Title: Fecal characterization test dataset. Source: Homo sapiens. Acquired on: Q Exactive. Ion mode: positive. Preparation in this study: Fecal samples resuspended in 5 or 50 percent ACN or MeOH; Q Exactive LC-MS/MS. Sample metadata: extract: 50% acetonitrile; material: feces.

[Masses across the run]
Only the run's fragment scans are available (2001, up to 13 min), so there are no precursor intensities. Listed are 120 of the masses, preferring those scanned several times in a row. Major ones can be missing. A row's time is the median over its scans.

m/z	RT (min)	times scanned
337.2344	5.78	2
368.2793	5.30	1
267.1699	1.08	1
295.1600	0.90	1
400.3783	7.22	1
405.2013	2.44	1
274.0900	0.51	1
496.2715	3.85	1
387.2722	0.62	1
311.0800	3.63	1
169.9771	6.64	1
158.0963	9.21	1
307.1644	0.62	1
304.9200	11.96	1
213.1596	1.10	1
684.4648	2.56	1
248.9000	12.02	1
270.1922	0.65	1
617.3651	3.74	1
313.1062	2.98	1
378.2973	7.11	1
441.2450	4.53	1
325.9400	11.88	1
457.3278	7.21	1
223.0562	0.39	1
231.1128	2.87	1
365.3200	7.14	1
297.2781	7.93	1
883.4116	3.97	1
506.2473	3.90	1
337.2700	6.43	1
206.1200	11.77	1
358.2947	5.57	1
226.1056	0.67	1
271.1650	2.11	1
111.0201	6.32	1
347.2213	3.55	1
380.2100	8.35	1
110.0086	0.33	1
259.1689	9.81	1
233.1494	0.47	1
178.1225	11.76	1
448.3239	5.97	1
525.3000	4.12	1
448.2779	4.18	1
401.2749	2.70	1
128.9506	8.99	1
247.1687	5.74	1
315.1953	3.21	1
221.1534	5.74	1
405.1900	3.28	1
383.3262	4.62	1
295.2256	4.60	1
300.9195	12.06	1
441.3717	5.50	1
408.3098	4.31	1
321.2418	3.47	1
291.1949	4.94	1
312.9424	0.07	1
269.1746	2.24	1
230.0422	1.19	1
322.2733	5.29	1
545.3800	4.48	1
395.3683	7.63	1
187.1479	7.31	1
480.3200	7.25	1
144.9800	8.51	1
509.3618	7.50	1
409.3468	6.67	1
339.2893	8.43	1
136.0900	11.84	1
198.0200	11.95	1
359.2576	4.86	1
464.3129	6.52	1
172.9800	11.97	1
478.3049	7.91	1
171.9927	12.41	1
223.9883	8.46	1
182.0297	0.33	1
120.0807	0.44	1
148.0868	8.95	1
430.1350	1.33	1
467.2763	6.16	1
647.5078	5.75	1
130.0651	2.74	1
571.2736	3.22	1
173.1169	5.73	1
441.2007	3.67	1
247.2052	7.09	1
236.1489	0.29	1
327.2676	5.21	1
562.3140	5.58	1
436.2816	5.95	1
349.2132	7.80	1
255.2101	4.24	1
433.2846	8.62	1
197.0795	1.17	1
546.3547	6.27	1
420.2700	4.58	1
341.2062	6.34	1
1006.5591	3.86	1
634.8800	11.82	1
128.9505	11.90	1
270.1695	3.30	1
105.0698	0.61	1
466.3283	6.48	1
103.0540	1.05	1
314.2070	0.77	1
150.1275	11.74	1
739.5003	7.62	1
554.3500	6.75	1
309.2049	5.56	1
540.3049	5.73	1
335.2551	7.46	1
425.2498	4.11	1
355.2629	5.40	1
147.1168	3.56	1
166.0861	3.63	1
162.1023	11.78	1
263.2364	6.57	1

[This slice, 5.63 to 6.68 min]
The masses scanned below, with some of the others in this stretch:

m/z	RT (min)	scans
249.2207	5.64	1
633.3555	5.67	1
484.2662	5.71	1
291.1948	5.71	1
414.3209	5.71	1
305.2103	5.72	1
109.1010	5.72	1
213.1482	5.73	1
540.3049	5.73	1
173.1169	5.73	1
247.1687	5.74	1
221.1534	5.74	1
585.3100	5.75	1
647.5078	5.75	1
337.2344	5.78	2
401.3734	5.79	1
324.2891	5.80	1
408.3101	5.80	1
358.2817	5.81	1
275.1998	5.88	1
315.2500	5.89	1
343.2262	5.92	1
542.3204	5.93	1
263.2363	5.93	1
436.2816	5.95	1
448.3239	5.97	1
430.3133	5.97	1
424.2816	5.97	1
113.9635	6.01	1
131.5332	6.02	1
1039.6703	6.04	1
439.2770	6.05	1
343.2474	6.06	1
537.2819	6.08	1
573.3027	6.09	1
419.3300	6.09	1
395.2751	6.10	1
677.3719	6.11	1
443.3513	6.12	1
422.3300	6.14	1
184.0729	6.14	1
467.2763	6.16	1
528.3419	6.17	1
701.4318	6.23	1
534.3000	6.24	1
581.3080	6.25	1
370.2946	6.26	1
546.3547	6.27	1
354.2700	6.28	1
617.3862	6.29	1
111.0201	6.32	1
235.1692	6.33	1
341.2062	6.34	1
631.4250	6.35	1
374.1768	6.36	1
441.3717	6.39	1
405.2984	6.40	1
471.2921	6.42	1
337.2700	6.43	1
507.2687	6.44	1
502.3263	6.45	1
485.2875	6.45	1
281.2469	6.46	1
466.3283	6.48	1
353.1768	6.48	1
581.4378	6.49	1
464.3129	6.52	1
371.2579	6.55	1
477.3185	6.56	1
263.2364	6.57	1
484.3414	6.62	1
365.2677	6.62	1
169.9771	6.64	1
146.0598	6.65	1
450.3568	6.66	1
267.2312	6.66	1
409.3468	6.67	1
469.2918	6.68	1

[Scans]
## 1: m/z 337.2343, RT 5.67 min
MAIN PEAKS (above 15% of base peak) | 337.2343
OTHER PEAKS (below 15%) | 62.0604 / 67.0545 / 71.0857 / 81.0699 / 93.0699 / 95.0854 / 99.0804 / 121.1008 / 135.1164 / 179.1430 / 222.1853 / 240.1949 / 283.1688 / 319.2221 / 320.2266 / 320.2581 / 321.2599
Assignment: Tentative composition C18H34NaO4+.

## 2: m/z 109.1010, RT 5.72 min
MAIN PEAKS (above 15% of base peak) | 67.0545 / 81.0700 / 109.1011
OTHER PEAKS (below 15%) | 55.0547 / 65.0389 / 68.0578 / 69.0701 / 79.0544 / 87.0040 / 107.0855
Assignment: Ion formula C8H13+; adduct and structure open. Confidence 1.00.
Assigned peaks: 55.0547 C4H7+ loss of C4H6; 67.0545 C5H7+ loss of C3H6; 79.0544 C6H7+ loss of C2H6; 81.0700 C6H9+ loss of C2H4; 109.1011 C8H13+ precursor

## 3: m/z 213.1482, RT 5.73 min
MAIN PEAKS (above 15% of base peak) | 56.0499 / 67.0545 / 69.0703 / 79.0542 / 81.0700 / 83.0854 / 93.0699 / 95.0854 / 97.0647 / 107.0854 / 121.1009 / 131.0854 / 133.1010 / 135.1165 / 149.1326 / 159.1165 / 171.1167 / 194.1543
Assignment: [M+H-H2O]+ of C12H22O4; a weak lead is Dodecanedioic acid, O=C(O)CCCCCCCCCCC(=O)O or something close to it. Confidence 0.69.
Assigned peaks: 67.0545 C5H7+ loss of C7H14O3; 69.0703 C5H9+ loss of C7H12O3; 79.0542 C6H7+ loss of C6H14O3; 81.0700 C6H9+ loss of C6H12O3; 83.0854 C6H11+ loss of C6H10O3; 93.0699 C7H9+ loss of C5H12O3; 95.0854 C7H11+ loss of C5H10O3; 97.0647 C6H9O+ loss of C6H12O2; 107.0854 C8H11+ loss of C4H10O3; 121.1009 C9H13+ loss of C3H8O3; 131.0854 C10H11+; 133.1010 C10H13+; 135.1165 C10H15+ loss of C2H6O3; 149.1326 C11H17+ loss of CH2O2 + H2O; 159.1165 C12H15+ loss of 3 H2O

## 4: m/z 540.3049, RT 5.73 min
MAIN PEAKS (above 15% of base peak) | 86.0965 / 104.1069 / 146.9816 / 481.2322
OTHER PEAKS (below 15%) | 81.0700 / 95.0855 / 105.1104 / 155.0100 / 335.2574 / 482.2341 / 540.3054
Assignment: Ion C26H48NNaO7P+, likely [M+Na]+ of C26H48NO7P; structure open. Confidence 0.98. Class: Glycerophospholipids.
Assigned peaks: 86.0965 C5H12N+; 104.1069 C5H14NO+; 146.9816 C2H5NaO4P+; 481.2322 C23H39NaO7P+ loss of C3H9N; 540.3054 C26H48NNaO7P+ precursor

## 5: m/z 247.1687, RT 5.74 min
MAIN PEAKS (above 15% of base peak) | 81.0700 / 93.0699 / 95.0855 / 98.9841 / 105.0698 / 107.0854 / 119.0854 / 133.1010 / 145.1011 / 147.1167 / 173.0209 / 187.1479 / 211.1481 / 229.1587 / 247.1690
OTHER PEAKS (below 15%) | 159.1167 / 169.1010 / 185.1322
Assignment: Ion formula C16H23O2+; adduct and structure open. May be an in-source fragment. Confidence 1.00.
Assigned peaks: 81.0700 C6H9+ loss of C10H14O2; 93.0699 C7H9+ loss of C9H14O2; 95.0855 C7H11+ loss of C9H12O2; 105.0698 C8H9+ loss of C8H14O2; 107.0854 C8H11+ loss of C8H12O2; 119.0854 C9H11+ loss of C7H12O2; 133.1010 C10H13+ loss of C6H10O2; 145.1011 C11H13+ loss of C5H10O2; 147.1167 C11H15+ loss of C5H8O2; 159.1167 C12H15+ loss of C4H8O2; 169.1010 C13H13+; 185.1322 C14H17+ loss of C2H6O2; 187.1479 C14H19+ loss of C2H4O2; 211.1481 C16H19+ loss of 2 H2O; 229.1587 C16H21O+ loss of H2O; 247.1690 C16H23O2+ precursor

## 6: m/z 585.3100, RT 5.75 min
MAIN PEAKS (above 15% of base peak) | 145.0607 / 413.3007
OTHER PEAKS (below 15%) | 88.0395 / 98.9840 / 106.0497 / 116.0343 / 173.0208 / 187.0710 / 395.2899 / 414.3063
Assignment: Ion C25H50N2O11P+, likely [M+H]+ of C25H49N2O11P; structure open. Confidence 0.74. Class: Carboxylic acids and derivatives.
Assigned peaks: 88.0395 C3H6NO2+; 106.0497 C3H8NO3+; 116.0343 C4H6NO3+; 145.0607 C5H9N2O3+; 173.0208 C3H10O6P+; 395.2899 C22H39N2O4+; 413.3007 C22H41N2O5+ loss of C3H9O6P
Candidates for C25H49N2O11P [M+H]+, with the chance of each: CC(C)CCCCCCCCCCCC(O)CC(=O)NCC(=O)NC(COP(=O)(O)OCC(O)CO)C(=O)O (in silico), p=0.15; none of these, p=0.85

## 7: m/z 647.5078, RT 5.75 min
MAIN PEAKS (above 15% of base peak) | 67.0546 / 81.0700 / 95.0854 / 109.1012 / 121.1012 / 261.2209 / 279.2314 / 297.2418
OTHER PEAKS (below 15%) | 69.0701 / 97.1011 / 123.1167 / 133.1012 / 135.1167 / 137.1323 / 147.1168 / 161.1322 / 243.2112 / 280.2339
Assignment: Tentative formulas, best first: C36H71O9+, score 0.86. Top candidate: [M+H]+ of C36H70O9. Assuming C36H71O9+: fragment formulas: 297.2418 C18H33O3+, 279.2314 C18H31O2+, 261.2209 C18H29O+, 243.2112 C18H27+, 161.1322 C12H17+, 147.1168 C11H15+, 137.1323 C10H17+, 135.1167 C10H15+, 133.1012 C10H13+, 123.1167 C9H15+, 121.1012 C9H13+, 109.1012 C8H13+, 97.1011 C7H13+, 95.0854 C7H11+, 81.0700 C6H9+, 69.0701 C5H9+, 67.0546 C5H7+.

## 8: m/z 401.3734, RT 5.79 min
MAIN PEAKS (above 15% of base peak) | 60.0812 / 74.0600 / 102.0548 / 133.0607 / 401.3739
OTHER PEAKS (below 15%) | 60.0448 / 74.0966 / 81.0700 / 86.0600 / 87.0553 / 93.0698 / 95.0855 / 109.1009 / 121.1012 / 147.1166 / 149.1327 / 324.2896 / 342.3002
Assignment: Mass differences fit C3H9N to 342.3002. Tentative formulas, best first: C23H49N2O3+, score 0.70. Top candidate: [M+H]+ of C23H48N2O3. Assuming C23H49N2O3+: peaks explained: 342.3002 C20H40NO3+, 324.2896 C20H38NO2+, 149.1327 C11H17+, 147.1166 C11H15+, 133.0607 C4H9N2O3+, 121.1012 C9H13+, 109.1009 C8H13+, 102.0548 C4H8NO2+, 95.0855 C7H11+, 93.0698 C7H9+, 87.0553 C3H7N2O+, 86.0600 C4H8NO+, 81.0700 C6H9+, 74.0966 C4H12N+, 74.0600 C3H8NO+, 60.0812 C3H10N+, 60.0448 C2H6NO+.

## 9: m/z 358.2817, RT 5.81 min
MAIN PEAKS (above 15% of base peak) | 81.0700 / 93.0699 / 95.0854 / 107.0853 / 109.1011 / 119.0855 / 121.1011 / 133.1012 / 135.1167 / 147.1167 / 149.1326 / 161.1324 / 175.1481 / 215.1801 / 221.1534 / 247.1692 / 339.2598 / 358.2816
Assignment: Small ions: 161.1324 C12H17+, 149.1326 C11H17+, 147.1167 C11H15+, 135.1167 C10H15+, 133.1012 C10H13+, 121.1011 C9H13+, 119.0855 C9H11+, 109.1011 C8H13+, 107.0853 C8H11+, 95.0854 C7H11+, 93.0699 C7H9+, 81.0700 C6H9+.

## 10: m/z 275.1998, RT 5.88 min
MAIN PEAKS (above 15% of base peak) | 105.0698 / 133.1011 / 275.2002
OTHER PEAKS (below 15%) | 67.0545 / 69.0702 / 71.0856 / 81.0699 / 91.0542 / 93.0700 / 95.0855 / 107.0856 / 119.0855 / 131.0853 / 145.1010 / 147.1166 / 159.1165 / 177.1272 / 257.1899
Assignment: Ion formula C18H27O2+; adduct and structure open. Confidence 1.00. Class: Fatty Acyls.
Assigned peaks: 67.0545 C5H7+; 69.0702 C5H9+; 71.0856 C5H11+; 81.0699 C6H9+ loss of C12H18O2; 91.0542 C7H7+ loss of C11H20O2; 93.0700 C7H9+ loss of C11H18O2; 95.0855 C7H11+ loss of C11H16O2; 105.0698 C8H9+ loss of C10H18O2; 107.0856 C8H11+ loss of C10H16O2; 119.0855 C9H11+ loss of C9H16O2; 131.0853 C10H11+ loss of C8H16O2; 133.1011 C10H13+ loss of C8H14O2; 145.1010 C11H13+ loss of C7H14O2; 147.1166 C11H15+ loss of C7H12O2; 159.1165 C12H15+ loss of C6H12O2; 177.1272 C12H17O+ loss of C6H10O; 257.1899 C18H25O+ loss of H2O; 275.2002 C18H27O2+ precursor

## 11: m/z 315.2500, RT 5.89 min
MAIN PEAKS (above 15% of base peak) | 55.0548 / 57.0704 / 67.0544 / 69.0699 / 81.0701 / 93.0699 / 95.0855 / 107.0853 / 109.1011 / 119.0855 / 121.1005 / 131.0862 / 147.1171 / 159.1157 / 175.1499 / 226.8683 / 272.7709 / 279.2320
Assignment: Small ions: 109.1011 C8H13+, 107.0853 C8H11+, 95.0855 C7H11+, 93.0699 C7H9+, 81.0701 C6H9+, 69.0699 C5H9+, 67.0544 C5H7+, 57.0704 C4H9+, 55.0548 C4H7+.

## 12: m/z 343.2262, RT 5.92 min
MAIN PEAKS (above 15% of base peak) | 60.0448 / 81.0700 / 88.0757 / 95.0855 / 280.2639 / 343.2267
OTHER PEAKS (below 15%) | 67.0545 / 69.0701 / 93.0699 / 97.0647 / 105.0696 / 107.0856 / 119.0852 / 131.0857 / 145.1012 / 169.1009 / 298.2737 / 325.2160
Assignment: Tentative composition C22H31O3+. Much of the strong signal is not assigned to this ion.

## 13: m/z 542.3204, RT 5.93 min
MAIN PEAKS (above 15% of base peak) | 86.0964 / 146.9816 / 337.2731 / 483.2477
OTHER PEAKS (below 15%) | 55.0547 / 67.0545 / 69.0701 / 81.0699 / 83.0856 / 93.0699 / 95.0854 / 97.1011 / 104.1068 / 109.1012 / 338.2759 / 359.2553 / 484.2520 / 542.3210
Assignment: Probably LPC 18:2, C26H50NO7P, as [M+Na]+. Confidence 0.85.
Assigned peaks: 67.0545 C5H7+; 69.0701 C5H9+; 81.0699 C6H9+; 83.0856 C6H11+; 86.0964 C5H12N+; 95.0854 C7H11+; 104.1068 C5H14NO+; 109.1012 C8H13+; 146.9816 C2H5NaO4P+; 337.2731 C21H37O3+; 359.2553 C21H36NaO3+ loss of C5H14NO4P; 483.2477 C23H41NaO7P+ loss of C3H9N; 542.3210 C26H50NNaO7P+ precursor

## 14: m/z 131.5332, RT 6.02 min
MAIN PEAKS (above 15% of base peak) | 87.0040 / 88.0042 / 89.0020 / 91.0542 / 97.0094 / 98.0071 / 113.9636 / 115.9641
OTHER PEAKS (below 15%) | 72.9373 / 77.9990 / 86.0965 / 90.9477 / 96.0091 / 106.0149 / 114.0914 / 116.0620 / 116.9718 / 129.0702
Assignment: Not annotated.

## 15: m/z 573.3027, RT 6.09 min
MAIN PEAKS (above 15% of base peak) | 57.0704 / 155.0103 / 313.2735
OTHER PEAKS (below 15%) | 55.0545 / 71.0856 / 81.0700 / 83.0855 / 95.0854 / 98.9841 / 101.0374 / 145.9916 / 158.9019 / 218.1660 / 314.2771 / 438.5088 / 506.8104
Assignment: Probably LPI 16:0, C25H49O12P, as [M+H]+. Confidence 0.78.
Assigned peaks: 57.0704 C4H9+; 71.0856 C5H11+; 81.0700 C6H9+; 83.0855 C6H11+; 95.0854 C7H11+; 98.9841 H4O4P+; 155.0103 C3H8O5P+; 313.2735 C19H37O3+

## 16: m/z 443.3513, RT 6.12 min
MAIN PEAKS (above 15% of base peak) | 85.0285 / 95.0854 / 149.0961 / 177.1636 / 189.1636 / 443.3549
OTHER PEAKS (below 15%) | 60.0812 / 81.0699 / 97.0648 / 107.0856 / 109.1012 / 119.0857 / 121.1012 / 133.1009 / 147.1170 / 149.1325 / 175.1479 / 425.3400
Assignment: Ion C29H47O3+, likely [M+H]+ of C29H46O3; structure open. Confidence 0.71.
Assigned peaks: 81.0699 C6H9+; 85.0285 C4H5O2+; 95.0854 C7H11+; 97.0648 C6H9O+; 107.0856 C8H11+; 109.1012 C8H13+; 119.0857 C9H11+; 121.1012 C9H13+; 133.1009 C10H13+; 147.1170 C11H15+; 149.0961 C10H13O+; 149.1325 C11H17+; 175.1479 C13H19+; 177.1636 C13H21+; 189.1636 C14H21+; 425.3400 C29H45O2+ loss of H2O; 443.3549 C29H47O3+ precursor

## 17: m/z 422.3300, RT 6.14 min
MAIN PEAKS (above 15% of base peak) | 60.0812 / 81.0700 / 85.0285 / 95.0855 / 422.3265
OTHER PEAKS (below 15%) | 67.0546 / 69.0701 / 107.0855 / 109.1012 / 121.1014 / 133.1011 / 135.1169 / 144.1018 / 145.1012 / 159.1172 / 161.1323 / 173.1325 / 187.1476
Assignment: Small ions: 173.1325 C13H17+, 161.1323 C12H17+, 159.1172 C12H15+, 145.1012 C11H13+, 144.1018 C7H14NO2+, 135.1169 C10H15+, 133.1011 C10H13+, 121.1014 C9H13+, 109.1012 C8H13+, 107.0855 C8H11+, 95.0855 C7H11+, 85.0285 C4H5O2+, 81.0700 C6H9+, 69.0701 C5H9+, 67.0546 C5H7+, 60.0812 C3H10N+. Possible markers: 85.0285 (the acylcarnitine marker).

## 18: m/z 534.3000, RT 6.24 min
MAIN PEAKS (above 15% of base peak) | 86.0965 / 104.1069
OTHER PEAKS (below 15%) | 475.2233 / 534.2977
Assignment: Small ions: 104.1069 C5H14NO+, 86.0965 C5H12N+. Possible markers: 104.1069 (choline).

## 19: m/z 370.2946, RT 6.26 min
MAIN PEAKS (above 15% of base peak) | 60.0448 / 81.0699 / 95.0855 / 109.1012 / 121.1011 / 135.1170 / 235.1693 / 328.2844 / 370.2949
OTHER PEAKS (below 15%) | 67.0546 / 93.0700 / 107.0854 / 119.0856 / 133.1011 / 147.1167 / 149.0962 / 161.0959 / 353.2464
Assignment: Ion formula C21H40NO4+; adduct and structure open. Confidence 0.93.
Assigned peaks: 60.0448 C2H6NO+; 67.0546 C5H7+; 81.0699 C6H9+; 93.0700 C7H9+; 95.0855 C7H11+; 107.0854 C8H11+; 109.1012 C8H13+; 119.0856 C9H11+; 121.1011 C9H13+; 133.1011 C10H13+; 135.1170 C10H15+; 147.1167 C11H15+; 149.0962 C10H13O+; 161.0959 C11H13O+; 328.2844 C19H38NO3+ loss of C2H2O; 370.2949 C21H40NO4+ precursor

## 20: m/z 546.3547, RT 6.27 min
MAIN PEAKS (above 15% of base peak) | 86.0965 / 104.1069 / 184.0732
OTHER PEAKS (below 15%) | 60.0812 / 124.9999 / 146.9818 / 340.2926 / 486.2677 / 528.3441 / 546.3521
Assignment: Probably LPC 20:3, C28H52NO7P, as [M+H]+. Confidence 0.71.
Assigned peaks: 60.0812 C3H10N+; 86.0965 C5H12N+; 104.1069 C5H14NO+; 124.9999 C2H6O4P+; 184.0732 C5H15NO4P+; 546.3521 C28H53NO7P+ precursor

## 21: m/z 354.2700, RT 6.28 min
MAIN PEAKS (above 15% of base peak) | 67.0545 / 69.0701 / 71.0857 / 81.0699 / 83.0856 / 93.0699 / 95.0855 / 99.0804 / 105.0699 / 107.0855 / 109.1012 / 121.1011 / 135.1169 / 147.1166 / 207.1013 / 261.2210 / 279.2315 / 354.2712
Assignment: Tentative composition C21H37O4+. The selected precursor is its M+1 isotope peak. Confidence 0.89.

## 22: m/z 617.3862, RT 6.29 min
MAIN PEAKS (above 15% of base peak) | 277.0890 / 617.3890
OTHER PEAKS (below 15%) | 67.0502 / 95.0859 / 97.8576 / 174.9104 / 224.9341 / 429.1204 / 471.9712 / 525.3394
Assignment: Small ions: 95.0859 C7H11+. Tentative formulas, best first: C36H57O6S+, score 0.18.

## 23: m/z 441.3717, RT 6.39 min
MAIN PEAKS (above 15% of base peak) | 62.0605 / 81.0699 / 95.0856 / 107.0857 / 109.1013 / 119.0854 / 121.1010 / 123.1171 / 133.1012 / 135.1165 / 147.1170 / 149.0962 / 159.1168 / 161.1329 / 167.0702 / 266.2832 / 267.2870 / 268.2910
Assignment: Ion C30H49O2+, likely [M+H]+ of C30H48O2; structure open. Confidence 0.78. Class: Prenol lipids.
Assigned peaks: 81.0699 C6H9+; 95.0856 C7H11+; 107.0857 C8H11+; 109.1013 C8H13+; 119.0854 C9H11+; 121.1010 C9H13+; 123.1171 C9H15+; 133.1012 C10H13+; 135.1165 C10H15+; 147.1170 C11H15+; 149.0962 C10H13O+; 159.1168 C12H15+; 161.1329 C12H17+
Candidates for C30H48O2 [M+H]+, with the chance of each: allobetulone, CC1(C)CCC23CCC4(C)C(CCC5C6(C)CCC(=O)C(C)(C)C6CCC54C)C2C1OC3, p=0.08; Canophyllal, CC1C(=O)CCC2C1(C)CCC1C2(C)CCC2(C)C3CC(C)(C)CCC3(C=O)CCC12C, p=0.06; none of these, p=0.86

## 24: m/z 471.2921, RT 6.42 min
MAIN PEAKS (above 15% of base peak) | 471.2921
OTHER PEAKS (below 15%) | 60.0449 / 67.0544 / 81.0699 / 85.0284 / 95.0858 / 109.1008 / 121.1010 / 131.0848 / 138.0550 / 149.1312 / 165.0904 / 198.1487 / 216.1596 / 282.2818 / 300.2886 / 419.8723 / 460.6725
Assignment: Small ions: 138.0550 C7H8NO2+, 131.0848 C10H11+, 121.1010 C9H13+, 109.1008 C8H13+, 95.0858 C7H11+, 85.0284 C4H5O2+, 81.0699 C6H9+, 67.0544 C5H7+, 60.0449 C2H6NO+.

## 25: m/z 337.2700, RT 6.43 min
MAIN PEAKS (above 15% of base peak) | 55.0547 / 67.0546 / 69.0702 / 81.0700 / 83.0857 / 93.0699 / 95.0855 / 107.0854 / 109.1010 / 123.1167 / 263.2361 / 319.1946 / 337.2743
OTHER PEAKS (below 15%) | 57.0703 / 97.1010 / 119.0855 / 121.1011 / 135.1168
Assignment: Small ions: 135.1168 C10H15+, 123.1167 C9H15+, 121.1011 C9H13+, 119.0855 C9H11+, 109.1010 C8H13+, 107.0854 C8H11+, 97.1010 C7H13+, 95.0855 C7H11+, 93.0699 C7H9+, 83.0857 C6H11+, 81.0700 C6H9+, 69.0702 C5H9+, 67.0546 C5H7+, 57.0703 C4H9+, 55.0547 C4H7+.

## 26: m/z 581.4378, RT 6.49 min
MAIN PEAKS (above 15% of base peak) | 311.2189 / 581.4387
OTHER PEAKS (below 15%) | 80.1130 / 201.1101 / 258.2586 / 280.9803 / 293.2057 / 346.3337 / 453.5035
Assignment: Tentative composition C32H62NaO7+. Confidence 0.72.
Assigned peaks: 201.1101 C8H18NaO4+; 311.2189 C16H32NaO4+; 581.4387 C32H62NaO7+ precursor
Candidates for C32H62O7 [M+Na]+, with the chance of each: CCCCCCCCOC1(C(C)OC(C)C2(OCCCCCCCC)CCC(COC)O2)CCC(COC)O1, p=0.04; CCCCCCC(C)OC1(C(C)OC(C)C2(OC(C)CCCCCC)CCC(COC)O2)CCC(COC)O1, p=0.03; CCCCCCCCCC(O)(CO)CCC(C)C(=O)OC(CO)(CCCCCCCCC)CCC(C)C(=O)O (in silico), p=0.03; none of these, p=0.90

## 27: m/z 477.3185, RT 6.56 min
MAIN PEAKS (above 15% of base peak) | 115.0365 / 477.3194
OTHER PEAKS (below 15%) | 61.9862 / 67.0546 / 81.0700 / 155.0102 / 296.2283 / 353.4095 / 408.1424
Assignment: Small ions: 81.0700 C6H9+, 67.0546 C5H7+.

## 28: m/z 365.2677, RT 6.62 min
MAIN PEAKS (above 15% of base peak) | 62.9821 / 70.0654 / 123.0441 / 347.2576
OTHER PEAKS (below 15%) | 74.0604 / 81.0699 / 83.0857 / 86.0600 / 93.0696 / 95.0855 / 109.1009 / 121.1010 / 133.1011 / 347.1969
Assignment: Mass differences fit H2O to 347.2576. Small ions: 133.1011 C10H13+, 123.0441 C7H7O2+, 121.1010 C9H13+, 109.1009 C8H13+, 95.0855 C7H11+, 93.0696 C7H9+, 86.0600 C4H8NO+, 83.0857 C6H11+, 81.0699 C6H9+, 74.0604 C3H8NO+, 70.0654 C4H8N+. Possible markers: 70.0654 (proline immonium).

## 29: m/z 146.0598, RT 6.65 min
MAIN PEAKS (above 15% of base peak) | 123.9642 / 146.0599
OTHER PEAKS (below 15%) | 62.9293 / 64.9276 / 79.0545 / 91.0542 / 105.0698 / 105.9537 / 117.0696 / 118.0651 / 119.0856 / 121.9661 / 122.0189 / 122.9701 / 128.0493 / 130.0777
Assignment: Ion formula C9H8NO+; adduct and structure open.

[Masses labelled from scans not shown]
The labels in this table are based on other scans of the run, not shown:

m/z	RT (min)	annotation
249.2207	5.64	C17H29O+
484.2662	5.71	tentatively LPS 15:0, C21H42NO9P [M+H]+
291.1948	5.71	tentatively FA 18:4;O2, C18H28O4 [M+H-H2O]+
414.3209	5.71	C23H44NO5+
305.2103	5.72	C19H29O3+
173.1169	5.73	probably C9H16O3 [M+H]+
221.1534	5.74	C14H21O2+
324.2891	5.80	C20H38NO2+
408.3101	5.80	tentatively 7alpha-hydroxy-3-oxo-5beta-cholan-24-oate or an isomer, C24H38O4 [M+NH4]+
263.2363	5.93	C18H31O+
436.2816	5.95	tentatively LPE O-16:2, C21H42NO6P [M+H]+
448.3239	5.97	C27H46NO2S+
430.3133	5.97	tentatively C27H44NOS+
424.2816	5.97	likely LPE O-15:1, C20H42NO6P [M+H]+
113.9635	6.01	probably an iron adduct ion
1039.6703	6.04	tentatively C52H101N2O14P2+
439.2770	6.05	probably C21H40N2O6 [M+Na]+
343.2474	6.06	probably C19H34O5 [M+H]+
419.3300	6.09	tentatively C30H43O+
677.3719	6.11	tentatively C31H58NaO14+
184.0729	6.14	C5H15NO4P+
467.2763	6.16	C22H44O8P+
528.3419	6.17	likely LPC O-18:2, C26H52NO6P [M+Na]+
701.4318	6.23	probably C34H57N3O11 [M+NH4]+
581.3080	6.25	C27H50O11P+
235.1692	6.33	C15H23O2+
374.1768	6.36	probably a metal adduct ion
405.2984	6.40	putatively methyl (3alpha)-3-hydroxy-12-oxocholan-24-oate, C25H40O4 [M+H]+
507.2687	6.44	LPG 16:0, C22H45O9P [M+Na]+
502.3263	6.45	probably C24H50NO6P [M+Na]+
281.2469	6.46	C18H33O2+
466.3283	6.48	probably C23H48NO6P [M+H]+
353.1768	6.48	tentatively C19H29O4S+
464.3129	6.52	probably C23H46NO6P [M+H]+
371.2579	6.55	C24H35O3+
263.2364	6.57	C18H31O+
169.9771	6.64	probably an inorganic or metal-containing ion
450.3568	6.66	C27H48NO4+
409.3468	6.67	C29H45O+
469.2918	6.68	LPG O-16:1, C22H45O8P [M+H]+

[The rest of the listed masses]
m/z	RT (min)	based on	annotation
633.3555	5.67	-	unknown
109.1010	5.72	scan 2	C8H13+
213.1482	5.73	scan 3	tentatively Dodecanedioic acid or an isomer, C12H22O4 [M+H-H2O]+
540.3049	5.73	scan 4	probably C26H48NO7P [M+Na]+
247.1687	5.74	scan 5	C16H23O2+
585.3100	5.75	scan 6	probably C25H49N2O11P [M+H]+
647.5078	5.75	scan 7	unknown
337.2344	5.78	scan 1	tentatively C18H34NaO4+
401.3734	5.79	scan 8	unknown
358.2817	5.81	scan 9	unknown
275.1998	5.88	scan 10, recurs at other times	C18H27O2+ (perhaps background, or a peak's tail)
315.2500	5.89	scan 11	unknown
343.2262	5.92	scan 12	tentatively C22H31O3+ (the spectrum may be mixed)
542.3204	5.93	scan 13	likely LPC 18:2, C26H50NO7P [M+Na]+
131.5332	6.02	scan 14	unknown
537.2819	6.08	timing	probably [M+H-2H2O]+ of the molecule that gives 573.3027 (likely LPI 16:0)
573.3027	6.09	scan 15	likely LPI 16:0, C25H49O12P [M+H]+
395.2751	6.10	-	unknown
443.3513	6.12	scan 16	probably C29H46O3 [M+H]+
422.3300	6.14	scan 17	unknown
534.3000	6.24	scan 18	unknown
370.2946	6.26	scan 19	C21H40NO4+
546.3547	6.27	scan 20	likely LPC 20:3, C28H52NO7P [M+H]+
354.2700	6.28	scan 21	perhaps an isotope peak of C21H37O4+
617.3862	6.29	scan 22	unknown
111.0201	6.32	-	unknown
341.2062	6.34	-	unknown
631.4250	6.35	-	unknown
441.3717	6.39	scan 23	probably C30H48O2 [M+H]+
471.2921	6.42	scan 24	unknown
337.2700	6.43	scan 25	unknown
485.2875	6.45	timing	probably [M+H]+ of the molecule that gives 507.2687 (LPG 16:0)
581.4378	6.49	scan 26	tentatively C32H62NaO7+
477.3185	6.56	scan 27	unknown
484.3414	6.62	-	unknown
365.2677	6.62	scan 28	unknown
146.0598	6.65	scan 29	probably C9H8NO+
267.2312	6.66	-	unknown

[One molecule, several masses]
- At 6.09 min, 2 masses probably come from one molecule, likely LPI 16:0 (C25H49O12P): 573.3027 [M+H]+ and 537.2819 [M+H-2H2O]+.
- At 6.44 min, 2 masses probably come from one molecule, LPG 16:0 (C22H45O9P): 507.2687 [M+Na]+ and 485.2875 [M+H]+.